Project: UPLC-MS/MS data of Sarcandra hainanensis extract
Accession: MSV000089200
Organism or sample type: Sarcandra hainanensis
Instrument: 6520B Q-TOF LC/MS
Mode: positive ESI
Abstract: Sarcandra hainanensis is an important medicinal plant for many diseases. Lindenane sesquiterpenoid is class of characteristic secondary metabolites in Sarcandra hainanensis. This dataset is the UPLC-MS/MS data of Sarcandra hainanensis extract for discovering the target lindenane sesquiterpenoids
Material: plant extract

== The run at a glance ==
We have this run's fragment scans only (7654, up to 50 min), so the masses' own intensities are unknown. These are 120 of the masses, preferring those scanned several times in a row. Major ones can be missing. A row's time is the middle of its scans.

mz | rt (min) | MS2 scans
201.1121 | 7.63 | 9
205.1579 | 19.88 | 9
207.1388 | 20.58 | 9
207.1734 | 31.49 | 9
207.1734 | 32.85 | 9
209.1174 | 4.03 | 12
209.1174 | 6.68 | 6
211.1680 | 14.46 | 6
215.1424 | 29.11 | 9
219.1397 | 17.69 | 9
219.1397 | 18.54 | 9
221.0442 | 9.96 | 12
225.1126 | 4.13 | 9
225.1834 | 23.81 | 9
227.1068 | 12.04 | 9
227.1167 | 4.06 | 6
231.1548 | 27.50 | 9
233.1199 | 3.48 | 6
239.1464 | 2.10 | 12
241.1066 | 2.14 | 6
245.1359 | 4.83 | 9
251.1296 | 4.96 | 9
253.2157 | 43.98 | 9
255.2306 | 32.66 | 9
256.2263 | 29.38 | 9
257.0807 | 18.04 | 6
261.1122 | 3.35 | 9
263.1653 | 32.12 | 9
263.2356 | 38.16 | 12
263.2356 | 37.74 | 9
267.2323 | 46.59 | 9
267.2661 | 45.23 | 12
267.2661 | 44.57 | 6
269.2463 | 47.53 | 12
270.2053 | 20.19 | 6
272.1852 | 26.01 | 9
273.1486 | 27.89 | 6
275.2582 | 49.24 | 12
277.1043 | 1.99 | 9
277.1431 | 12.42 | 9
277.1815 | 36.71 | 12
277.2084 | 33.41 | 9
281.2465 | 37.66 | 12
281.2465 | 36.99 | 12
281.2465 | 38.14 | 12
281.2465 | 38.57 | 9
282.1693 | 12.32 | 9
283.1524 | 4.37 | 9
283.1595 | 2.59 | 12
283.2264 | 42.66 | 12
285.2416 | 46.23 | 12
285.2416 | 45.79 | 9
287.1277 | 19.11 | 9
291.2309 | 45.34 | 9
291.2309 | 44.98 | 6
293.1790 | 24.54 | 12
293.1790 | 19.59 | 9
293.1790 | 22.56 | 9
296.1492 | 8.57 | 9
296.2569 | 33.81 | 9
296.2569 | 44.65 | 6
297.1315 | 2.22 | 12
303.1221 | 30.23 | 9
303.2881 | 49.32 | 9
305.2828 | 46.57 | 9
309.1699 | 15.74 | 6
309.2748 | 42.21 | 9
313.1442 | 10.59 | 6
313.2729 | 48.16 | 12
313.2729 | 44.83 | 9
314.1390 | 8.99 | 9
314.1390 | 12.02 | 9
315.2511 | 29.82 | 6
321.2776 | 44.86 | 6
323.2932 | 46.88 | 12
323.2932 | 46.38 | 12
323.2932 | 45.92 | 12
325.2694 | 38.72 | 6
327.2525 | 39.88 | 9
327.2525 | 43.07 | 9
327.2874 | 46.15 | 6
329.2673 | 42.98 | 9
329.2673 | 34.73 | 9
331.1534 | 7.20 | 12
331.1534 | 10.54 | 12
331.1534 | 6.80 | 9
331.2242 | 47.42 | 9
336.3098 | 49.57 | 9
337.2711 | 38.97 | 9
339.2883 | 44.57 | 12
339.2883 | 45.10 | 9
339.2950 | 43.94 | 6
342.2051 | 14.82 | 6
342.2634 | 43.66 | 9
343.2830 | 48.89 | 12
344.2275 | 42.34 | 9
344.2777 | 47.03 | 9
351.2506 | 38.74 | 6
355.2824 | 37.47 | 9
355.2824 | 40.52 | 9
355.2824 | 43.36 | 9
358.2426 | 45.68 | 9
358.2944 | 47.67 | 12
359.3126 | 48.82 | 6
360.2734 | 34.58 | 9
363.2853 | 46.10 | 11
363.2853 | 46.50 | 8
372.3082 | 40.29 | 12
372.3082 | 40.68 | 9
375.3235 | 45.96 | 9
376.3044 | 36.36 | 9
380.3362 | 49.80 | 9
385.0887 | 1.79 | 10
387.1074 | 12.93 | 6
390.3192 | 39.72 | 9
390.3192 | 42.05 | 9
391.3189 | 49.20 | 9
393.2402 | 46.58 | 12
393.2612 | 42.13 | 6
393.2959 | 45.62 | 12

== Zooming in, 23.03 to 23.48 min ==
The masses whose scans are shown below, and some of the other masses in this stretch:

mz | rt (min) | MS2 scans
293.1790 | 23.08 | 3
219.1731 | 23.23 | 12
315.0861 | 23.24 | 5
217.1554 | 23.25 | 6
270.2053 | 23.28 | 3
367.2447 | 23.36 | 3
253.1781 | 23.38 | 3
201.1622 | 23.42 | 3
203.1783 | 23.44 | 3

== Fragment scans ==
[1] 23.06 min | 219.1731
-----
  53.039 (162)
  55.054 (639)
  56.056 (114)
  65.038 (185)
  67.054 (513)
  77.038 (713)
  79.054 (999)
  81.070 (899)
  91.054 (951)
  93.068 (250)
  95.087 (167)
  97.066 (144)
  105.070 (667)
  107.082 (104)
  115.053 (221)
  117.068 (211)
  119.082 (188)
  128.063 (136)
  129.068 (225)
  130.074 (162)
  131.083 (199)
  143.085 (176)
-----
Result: Composition C15H23O+; not identified further.
Peak formulas, by exact mass: 53.039 C4H5+; 55.054 C4H7+; 65.038 C5H5+; 67.054 C5H7+; 77.038 C6H5+; 79.054 C6H7+; 81.070 C6H9+; 91.054 C7H7+; 93.068 C7H9+; 95.087 C7H11+; 105.070 C8H9+; 115.053 C9H7+; 117.068 C9H9+

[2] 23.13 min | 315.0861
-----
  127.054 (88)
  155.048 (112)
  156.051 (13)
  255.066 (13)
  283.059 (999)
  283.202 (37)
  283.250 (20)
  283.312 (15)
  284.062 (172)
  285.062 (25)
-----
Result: C17H15O6+; most likely C17H14O6 as [M+H]+. No structure assigned.
Peak formulas, by exact mass: 127.054 C10H7+; 155.048 C11H7O+; 283.059 C16H11O5+

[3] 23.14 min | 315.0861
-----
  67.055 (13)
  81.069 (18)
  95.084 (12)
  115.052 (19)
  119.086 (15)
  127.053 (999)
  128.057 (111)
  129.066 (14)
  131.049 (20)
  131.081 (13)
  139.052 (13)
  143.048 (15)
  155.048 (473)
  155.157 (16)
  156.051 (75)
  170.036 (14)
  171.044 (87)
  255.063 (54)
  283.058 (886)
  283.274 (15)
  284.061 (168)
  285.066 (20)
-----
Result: C17H15O6+; most likely C17H14O6 as [M+H]+. No structure assigned.
Peak formulas, by exact mass: 127.053 C10H7+; 155.048 C11H7O+; 171.044 C11H7O2+; 255.063 C15H11O4+; 283.058 C16H11O5+

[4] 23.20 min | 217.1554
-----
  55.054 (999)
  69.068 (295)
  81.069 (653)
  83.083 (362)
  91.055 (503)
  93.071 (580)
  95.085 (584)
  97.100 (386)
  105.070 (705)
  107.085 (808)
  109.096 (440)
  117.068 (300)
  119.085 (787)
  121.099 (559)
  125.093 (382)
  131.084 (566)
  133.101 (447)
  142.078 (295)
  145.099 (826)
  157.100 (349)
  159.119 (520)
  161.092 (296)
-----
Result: Composition C15H21O+; not identified further.
Peak formulas, by exact mass: 55.054 C4H7+; 69.068 C5H9+; 81.069 C6H9+; 91.055 C7H7+; 95.085 C7H11+; 97.100 C7H13+; 105.070 C8H9+; 107.085 C8H11+; 117.068 C9H9+; 119.085 C9H11+; 157.100 C12H13+

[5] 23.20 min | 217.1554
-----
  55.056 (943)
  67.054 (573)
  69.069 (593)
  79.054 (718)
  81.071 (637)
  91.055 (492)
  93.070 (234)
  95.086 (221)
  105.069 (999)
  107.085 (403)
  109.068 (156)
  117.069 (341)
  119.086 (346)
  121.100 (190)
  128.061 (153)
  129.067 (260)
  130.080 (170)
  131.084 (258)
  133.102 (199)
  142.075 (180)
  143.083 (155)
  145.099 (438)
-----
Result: Composition C15H21O+; not identified further.
Peak formulas, by exact mass: 67.054 C5H7+; 69.069 C5H9+; 79.054 C6H7+; 81.071 C6H9+; 91.055 C7H7+; 93.070 C7H9+; 95.086 C7H11+; 105.069 C8H9+; 107.085 C8H11+; 117.069 C9H9+; 119.086 C9H11+; 143.083 C11H11+

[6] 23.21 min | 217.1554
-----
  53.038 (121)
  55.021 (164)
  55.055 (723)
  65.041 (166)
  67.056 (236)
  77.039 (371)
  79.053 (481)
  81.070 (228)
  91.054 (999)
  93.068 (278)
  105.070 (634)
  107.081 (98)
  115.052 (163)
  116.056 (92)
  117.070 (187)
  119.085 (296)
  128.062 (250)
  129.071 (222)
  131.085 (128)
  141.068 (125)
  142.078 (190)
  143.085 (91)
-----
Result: Composition C15H21O+; not identified further.
Peak formulas, by exact mass: 53.038 C4H5+; 55.055 C4H7+; 77.039 C6H5+; 79.053 C6H7+; 81.070 C6H9+; 91.054 C7H7+; 93.068 C7H9+; 105.070 C8H9+; 115.052 C9H7+; 117.070 C9H9+; 119.085 C9H11+; 143.085 C11H11+

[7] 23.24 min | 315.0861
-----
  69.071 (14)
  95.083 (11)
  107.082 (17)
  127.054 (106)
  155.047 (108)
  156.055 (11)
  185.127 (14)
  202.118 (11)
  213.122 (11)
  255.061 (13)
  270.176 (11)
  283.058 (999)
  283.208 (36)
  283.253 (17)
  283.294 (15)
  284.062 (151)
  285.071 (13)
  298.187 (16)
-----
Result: C17H15O6+; most likely C17H14O6 as [M+H]+. No structure assigned.
Peak formulas, by exact mass: 127.054 C10H7+; 155.047 C11H7O+; 283.058 C16H11O5+

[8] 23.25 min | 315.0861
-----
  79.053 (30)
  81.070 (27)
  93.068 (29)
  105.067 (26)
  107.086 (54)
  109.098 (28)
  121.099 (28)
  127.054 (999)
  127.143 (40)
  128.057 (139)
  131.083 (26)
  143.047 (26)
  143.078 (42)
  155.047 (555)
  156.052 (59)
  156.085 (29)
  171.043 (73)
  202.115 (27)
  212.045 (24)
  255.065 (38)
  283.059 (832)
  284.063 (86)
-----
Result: C17H15O6+; most likely C17H14O6 as [M+H]+. No structure assigned.
Peak formulas, by exact mass: 127.054 C10H7+; 155.047 C11H7O+; 171.043 C11H7O2+; 283.059 C16H11O5+

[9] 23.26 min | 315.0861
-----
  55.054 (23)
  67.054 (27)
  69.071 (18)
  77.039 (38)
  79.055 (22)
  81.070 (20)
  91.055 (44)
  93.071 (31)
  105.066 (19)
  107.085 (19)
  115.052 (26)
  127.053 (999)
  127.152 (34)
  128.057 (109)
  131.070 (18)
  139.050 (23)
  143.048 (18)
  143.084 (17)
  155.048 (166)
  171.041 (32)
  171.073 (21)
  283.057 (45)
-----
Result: Tentative formulas, best first: C18H11N4O2+, score 0.24. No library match. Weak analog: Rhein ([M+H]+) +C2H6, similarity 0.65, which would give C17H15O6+.

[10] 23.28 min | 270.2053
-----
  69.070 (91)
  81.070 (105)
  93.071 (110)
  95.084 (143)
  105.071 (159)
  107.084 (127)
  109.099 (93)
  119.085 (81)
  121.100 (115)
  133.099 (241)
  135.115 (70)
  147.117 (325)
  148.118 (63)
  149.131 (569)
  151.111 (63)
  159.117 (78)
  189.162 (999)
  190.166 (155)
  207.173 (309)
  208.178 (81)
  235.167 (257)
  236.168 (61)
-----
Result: Level 3: related to the [M+NH4]+ ion of parthenolide, C=C1C(=O)OC2C1CCC(C)=CCCC1(C)OC21, with +H4 (+4.0313 Da). That gives C15H24O3 ([M+NH4]+). The formula is firmer than the structure.
Peak formulas, by exact mass: 69.070 C5H9+; 81.070 C6H9+; 93.071 C7H9+; 95.084 C7H11+; 105.071 C8H9+; 107.084 C8H11+; 119.085 C9H11+; 135.115 C10H15+; 147.117 C11H15+; 149.131 C11H17+; 151.111 C10H15O+; 159.117 C12H15+; 189.162 C14H21+; 207.173 C14H23O+; 235.167 C15H23O2+

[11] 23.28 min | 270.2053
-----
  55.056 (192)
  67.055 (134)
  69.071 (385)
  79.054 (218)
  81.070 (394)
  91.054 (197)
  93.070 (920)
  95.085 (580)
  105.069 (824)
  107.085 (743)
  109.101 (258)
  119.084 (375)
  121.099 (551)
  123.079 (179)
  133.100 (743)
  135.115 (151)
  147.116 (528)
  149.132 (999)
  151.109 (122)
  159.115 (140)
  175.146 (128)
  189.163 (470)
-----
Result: C15H28NO3+; most likely C15H24O3 as [M+NH4]+. No structure assigned.
Peak formulas, by exact mass: 67.055 C5H7+; 69.071 C5H9+; 79.054 C6H7+; 81.070 C6H9+; 91.054 C7H7+; 93.070 C7H9+; 95.085 C7H11+; 105.069 C8H9+; 107.085 C8H11+; 109.101 C8H13+; 119.084 C9H11+; 123.079 C8H11O+; 135.115 C10H15+; 147.116 C11H15+; 149.132 C11H17+; 151.109 C10H15O+; 159.115 C12H15+; 175.146 C13H19+; 189.163 C14H21+

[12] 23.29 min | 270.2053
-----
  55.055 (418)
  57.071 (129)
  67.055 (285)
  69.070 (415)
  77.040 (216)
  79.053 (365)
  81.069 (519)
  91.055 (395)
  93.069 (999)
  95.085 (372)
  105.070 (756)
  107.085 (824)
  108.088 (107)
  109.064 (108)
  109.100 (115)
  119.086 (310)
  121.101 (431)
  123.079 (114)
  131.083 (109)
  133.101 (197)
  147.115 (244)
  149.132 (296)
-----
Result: C15H28NO3+; most likely C15H24O3 as [M+NH4]+. No structure assigned.
Peak formulas, by exact mass: 55.055 C4H7+; 57.071 C4H9+; 67.055 C5H7+; 69.070 C5H9+; 79.053 C6H7+; 81.069 C6H9+; 93.069 C7H9+; 95.085 C7H11+; 105.070 C8H9+; 107.085 C8H11+; 109.064 C7H9O+; 109.100 C8H13+; 119.086 C9H11+; 123.079 C8H11O+; 147.115 C11H15+; 149.132 C11H17+

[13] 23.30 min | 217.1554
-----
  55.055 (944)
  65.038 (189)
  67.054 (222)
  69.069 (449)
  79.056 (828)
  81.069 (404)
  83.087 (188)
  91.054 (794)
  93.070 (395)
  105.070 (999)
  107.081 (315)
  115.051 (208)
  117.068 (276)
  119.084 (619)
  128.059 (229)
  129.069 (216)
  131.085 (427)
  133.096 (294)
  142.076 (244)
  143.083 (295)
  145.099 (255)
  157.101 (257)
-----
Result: Composition C15H21O+; not identified further.
Peak formulas, by exact mass: 55.055 C4H7+; 65.038 C5H5+; 67.054 C5H7+; 69.069 C5H9+; 81.069 C6H9+; 91.054 C7H7+; 93.070 C7H9+; 105.070 C8H9+; 117.068 C9H9+; 119.084 C9H11+; 157.101 C12H13+

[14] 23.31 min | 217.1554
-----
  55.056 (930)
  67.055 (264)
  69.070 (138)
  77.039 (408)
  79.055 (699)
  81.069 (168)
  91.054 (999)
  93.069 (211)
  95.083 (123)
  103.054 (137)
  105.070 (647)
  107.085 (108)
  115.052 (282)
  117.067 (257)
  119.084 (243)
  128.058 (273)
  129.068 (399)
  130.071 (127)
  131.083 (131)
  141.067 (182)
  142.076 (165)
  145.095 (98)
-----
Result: Composition C15H21O+; not identified further. A better scan would help confirm this.
Peak formulas, by exact mass: 67.055 C5H7+; 69.070 C5H9+; 77.039 C6H5+; 79.055 C6H7+; 81.069 C6H9+; 91.054 C7H7+; 93.069 C7H9+; 103.054 C8H7+; 105.070 C8H9+; 107.085 C8H11+; 115.052 C9H7+; 119.084 C9H11+

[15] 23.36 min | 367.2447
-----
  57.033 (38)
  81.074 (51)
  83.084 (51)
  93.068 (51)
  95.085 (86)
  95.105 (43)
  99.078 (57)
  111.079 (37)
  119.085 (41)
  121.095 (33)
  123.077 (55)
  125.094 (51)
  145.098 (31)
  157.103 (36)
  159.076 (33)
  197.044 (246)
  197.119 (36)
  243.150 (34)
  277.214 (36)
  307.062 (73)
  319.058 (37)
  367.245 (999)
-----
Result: Composition C21H35O5+; not identified further. A better scan would help confirm this.

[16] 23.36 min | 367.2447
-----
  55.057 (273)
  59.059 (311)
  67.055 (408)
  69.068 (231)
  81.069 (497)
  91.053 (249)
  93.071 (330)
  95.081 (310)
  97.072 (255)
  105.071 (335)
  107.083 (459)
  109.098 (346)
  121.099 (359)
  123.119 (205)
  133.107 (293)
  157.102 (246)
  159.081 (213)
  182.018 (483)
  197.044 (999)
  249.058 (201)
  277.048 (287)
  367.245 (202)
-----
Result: Best ion formula, uncertain: C21H35O5+.

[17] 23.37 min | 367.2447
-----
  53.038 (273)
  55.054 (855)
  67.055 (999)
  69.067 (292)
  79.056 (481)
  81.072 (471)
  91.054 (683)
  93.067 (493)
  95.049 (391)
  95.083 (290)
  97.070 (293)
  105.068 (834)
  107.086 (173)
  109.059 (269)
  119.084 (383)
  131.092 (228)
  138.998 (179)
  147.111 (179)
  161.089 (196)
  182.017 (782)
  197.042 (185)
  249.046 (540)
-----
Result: Composition C21H35O5+; not identified further. Some main peaks are unassigned, so the spectrum may be mixed.

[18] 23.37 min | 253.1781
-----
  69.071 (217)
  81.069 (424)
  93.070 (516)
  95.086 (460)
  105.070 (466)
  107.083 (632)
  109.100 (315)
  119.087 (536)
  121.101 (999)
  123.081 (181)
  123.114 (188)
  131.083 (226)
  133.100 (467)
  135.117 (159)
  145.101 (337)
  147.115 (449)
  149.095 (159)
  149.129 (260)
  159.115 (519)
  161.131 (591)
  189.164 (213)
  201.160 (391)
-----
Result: Composition C15H25O3+; not identified further.
Peak formulas, by exact mass: 69.071 C5H9+; 81.069 C6H9+; 93.070 C7H9+; 95.086 C7H11+; 105.070 C8H9+; 109.100 C8H13+; 123.081 C8H11O+; 135.117 C10H15+; 147.115 C11H15+; 149.095 C10H13O+; 159.115 C12H15+; 161.131 C12H17+; 189.164 C14H21+

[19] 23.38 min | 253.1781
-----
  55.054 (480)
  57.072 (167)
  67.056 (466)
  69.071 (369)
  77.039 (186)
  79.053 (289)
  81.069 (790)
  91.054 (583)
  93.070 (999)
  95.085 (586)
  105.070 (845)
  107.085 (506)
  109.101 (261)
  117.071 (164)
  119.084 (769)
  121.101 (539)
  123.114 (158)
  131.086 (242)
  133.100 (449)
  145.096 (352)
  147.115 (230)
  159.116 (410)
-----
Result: C15H25O3+; most likely C15H24O3 as [M+H]+. No structure assigned.
Peak formulas, by exact mass: 55.054 C4H7+; 77.039 C6H5+; 79.053 C6H7+; 81.069 C6H9+; 91.054 C7H7+; 93.070 C7H9+; 95.085 C7H11+; 105.070 C8H9+; 107.085 C8H11+; 109.101 C8H13+; 119.084 C9H11+; 147.115 C11H15+; 159.116 C12H15+

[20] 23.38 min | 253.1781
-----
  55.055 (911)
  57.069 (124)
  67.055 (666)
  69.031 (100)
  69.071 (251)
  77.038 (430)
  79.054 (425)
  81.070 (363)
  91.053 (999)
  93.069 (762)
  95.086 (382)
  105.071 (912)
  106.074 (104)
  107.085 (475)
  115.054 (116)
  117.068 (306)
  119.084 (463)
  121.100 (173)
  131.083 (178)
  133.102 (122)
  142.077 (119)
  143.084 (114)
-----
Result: C15H25O3+; most likely C15H24O3 as [M+H]+. No structure assigned.
Peak formulas, by exact mass: 55.055 C4H7+; 57.069 C4H9+; 67.055 C5H7+; 69.071 C5H9+; 77.038 C6H5+; 79.054 C6H7+; 81.070 C6H9+; 91.053 C7H7+; 93.069 C7H9+; 95.086 C7H11+; 105.071 C8H9+; 107.085 C8H11+; 115.054 C9H7+; 119.084 C9H11+

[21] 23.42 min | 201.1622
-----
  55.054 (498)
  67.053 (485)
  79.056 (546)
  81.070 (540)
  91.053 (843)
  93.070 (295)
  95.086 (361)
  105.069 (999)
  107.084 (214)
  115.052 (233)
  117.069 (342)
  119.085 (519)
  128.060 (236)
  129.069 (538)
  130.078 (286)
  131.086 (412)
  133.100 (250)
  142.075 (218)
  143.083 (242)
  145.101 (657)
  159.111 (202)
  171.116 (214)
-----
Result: Composition C15H21+; not identified further.
Peak formulas, by exact mass: 55.054 C4H7+; 67.053 C5H7+; 81.070 C6H9+; 91.053 C7H7+; 93.070 C7H9+; 95.086 C7H11+; 105.069 C8H9+; 107.084 C8H11+; 117.069 C9H9+; 119.085 C9H11+; 171.116 C13H15+

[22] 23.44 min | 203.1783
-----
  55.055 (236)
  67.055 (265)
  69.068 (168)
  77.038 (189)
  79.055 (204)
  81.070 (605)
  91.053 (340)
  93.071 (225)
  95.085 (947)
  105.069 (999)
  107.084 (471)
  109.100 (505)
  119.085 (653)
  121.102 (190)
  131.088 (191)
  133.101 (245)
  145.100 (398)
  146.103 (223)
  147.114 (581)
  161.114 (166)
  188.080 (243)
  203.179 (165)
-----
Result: Composition C15H23+; not identified further.
Peak formulas, by exact mass: 55.055 C4H7+; 67.055 C5H7+; 69.068 C5H9+; 77.038 C6H5+; 79.055 C6H7+; 81.070 C6H9+; 91.053 C7H7+; 95.085 C7H11+; 105.069 C8H9+; 107.084 C8H11+; 109.100 C8H13+; 119.085 C9H11+; 203.179 C15H23+ precursor

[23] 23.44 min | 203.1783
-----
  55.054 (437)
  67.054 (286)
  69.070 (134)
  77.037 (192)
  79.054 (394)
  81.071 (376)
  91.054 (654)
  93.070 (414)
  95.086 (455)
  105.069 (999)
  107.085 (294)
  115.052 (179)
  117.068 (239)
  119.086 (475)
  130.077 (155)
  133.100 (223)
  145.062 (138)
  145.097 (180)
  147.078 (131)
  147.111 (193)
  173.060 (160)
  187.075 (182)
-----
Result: Composition C15H23+; not identified further.
Peak formulas, by exact mass: 55.054 C4H7+; 67.054 C5H7+; 69.070 C5H9+; 77.037 C6H5+; 79.054 C6H7+; 91.054 C7H7+; 93.070 C7H9+; 95.086 C7H11+; 105.069 C8H9+; 107.085 C8H11+; 117.068 C9H9+; 119.086 C9H11+

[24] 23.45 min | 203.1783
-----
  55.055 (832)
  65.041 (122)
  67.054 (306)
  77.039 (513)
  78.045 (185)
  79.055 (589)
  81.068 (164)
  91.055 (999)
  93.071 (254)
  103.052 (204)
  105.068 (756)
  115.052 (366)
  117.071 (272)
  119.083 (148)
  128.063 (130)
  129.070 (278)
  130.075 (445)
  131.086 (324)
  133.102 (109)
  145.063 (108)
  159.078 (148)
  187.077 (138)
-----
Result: Composition C15H23+; not identified further.
Peak formulas, by exact mass: 55.055 C4H7+; 67.054 C5H7+; 77.039 C6H5+; 79.055 C6H7+; 81.068 C6H9+; 91.055 C7H7+; 105.068 C8H9+

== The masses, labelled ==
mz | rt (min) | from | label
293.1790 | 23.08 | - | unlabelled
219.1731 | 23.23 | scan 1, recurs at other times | C15H23O+ (perhaps background, or a peak's tail)
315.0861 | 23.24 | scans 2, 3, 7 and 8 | probably C17H14O6 [M+H]+
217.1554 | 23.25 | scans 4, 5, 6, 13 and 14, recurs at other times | C15H21O+ (perhaps background, or a peak's tail)
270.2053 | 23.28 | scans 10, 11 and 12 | probably C15H24O3 [M+NH4]+
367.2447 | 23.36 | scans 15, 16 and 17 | probably C21H35O5+
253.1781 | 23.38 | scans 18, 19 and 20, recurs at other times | probably C15H24O3 [M+H]+ (perhaps background, or a peak's tail)
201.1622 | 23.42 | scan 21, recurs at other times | C15H21+ (perhaps background, or a peak's tail)
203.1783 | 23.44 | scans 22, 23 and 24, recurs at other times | C15H23+ (perhaps background, or a peak's tail)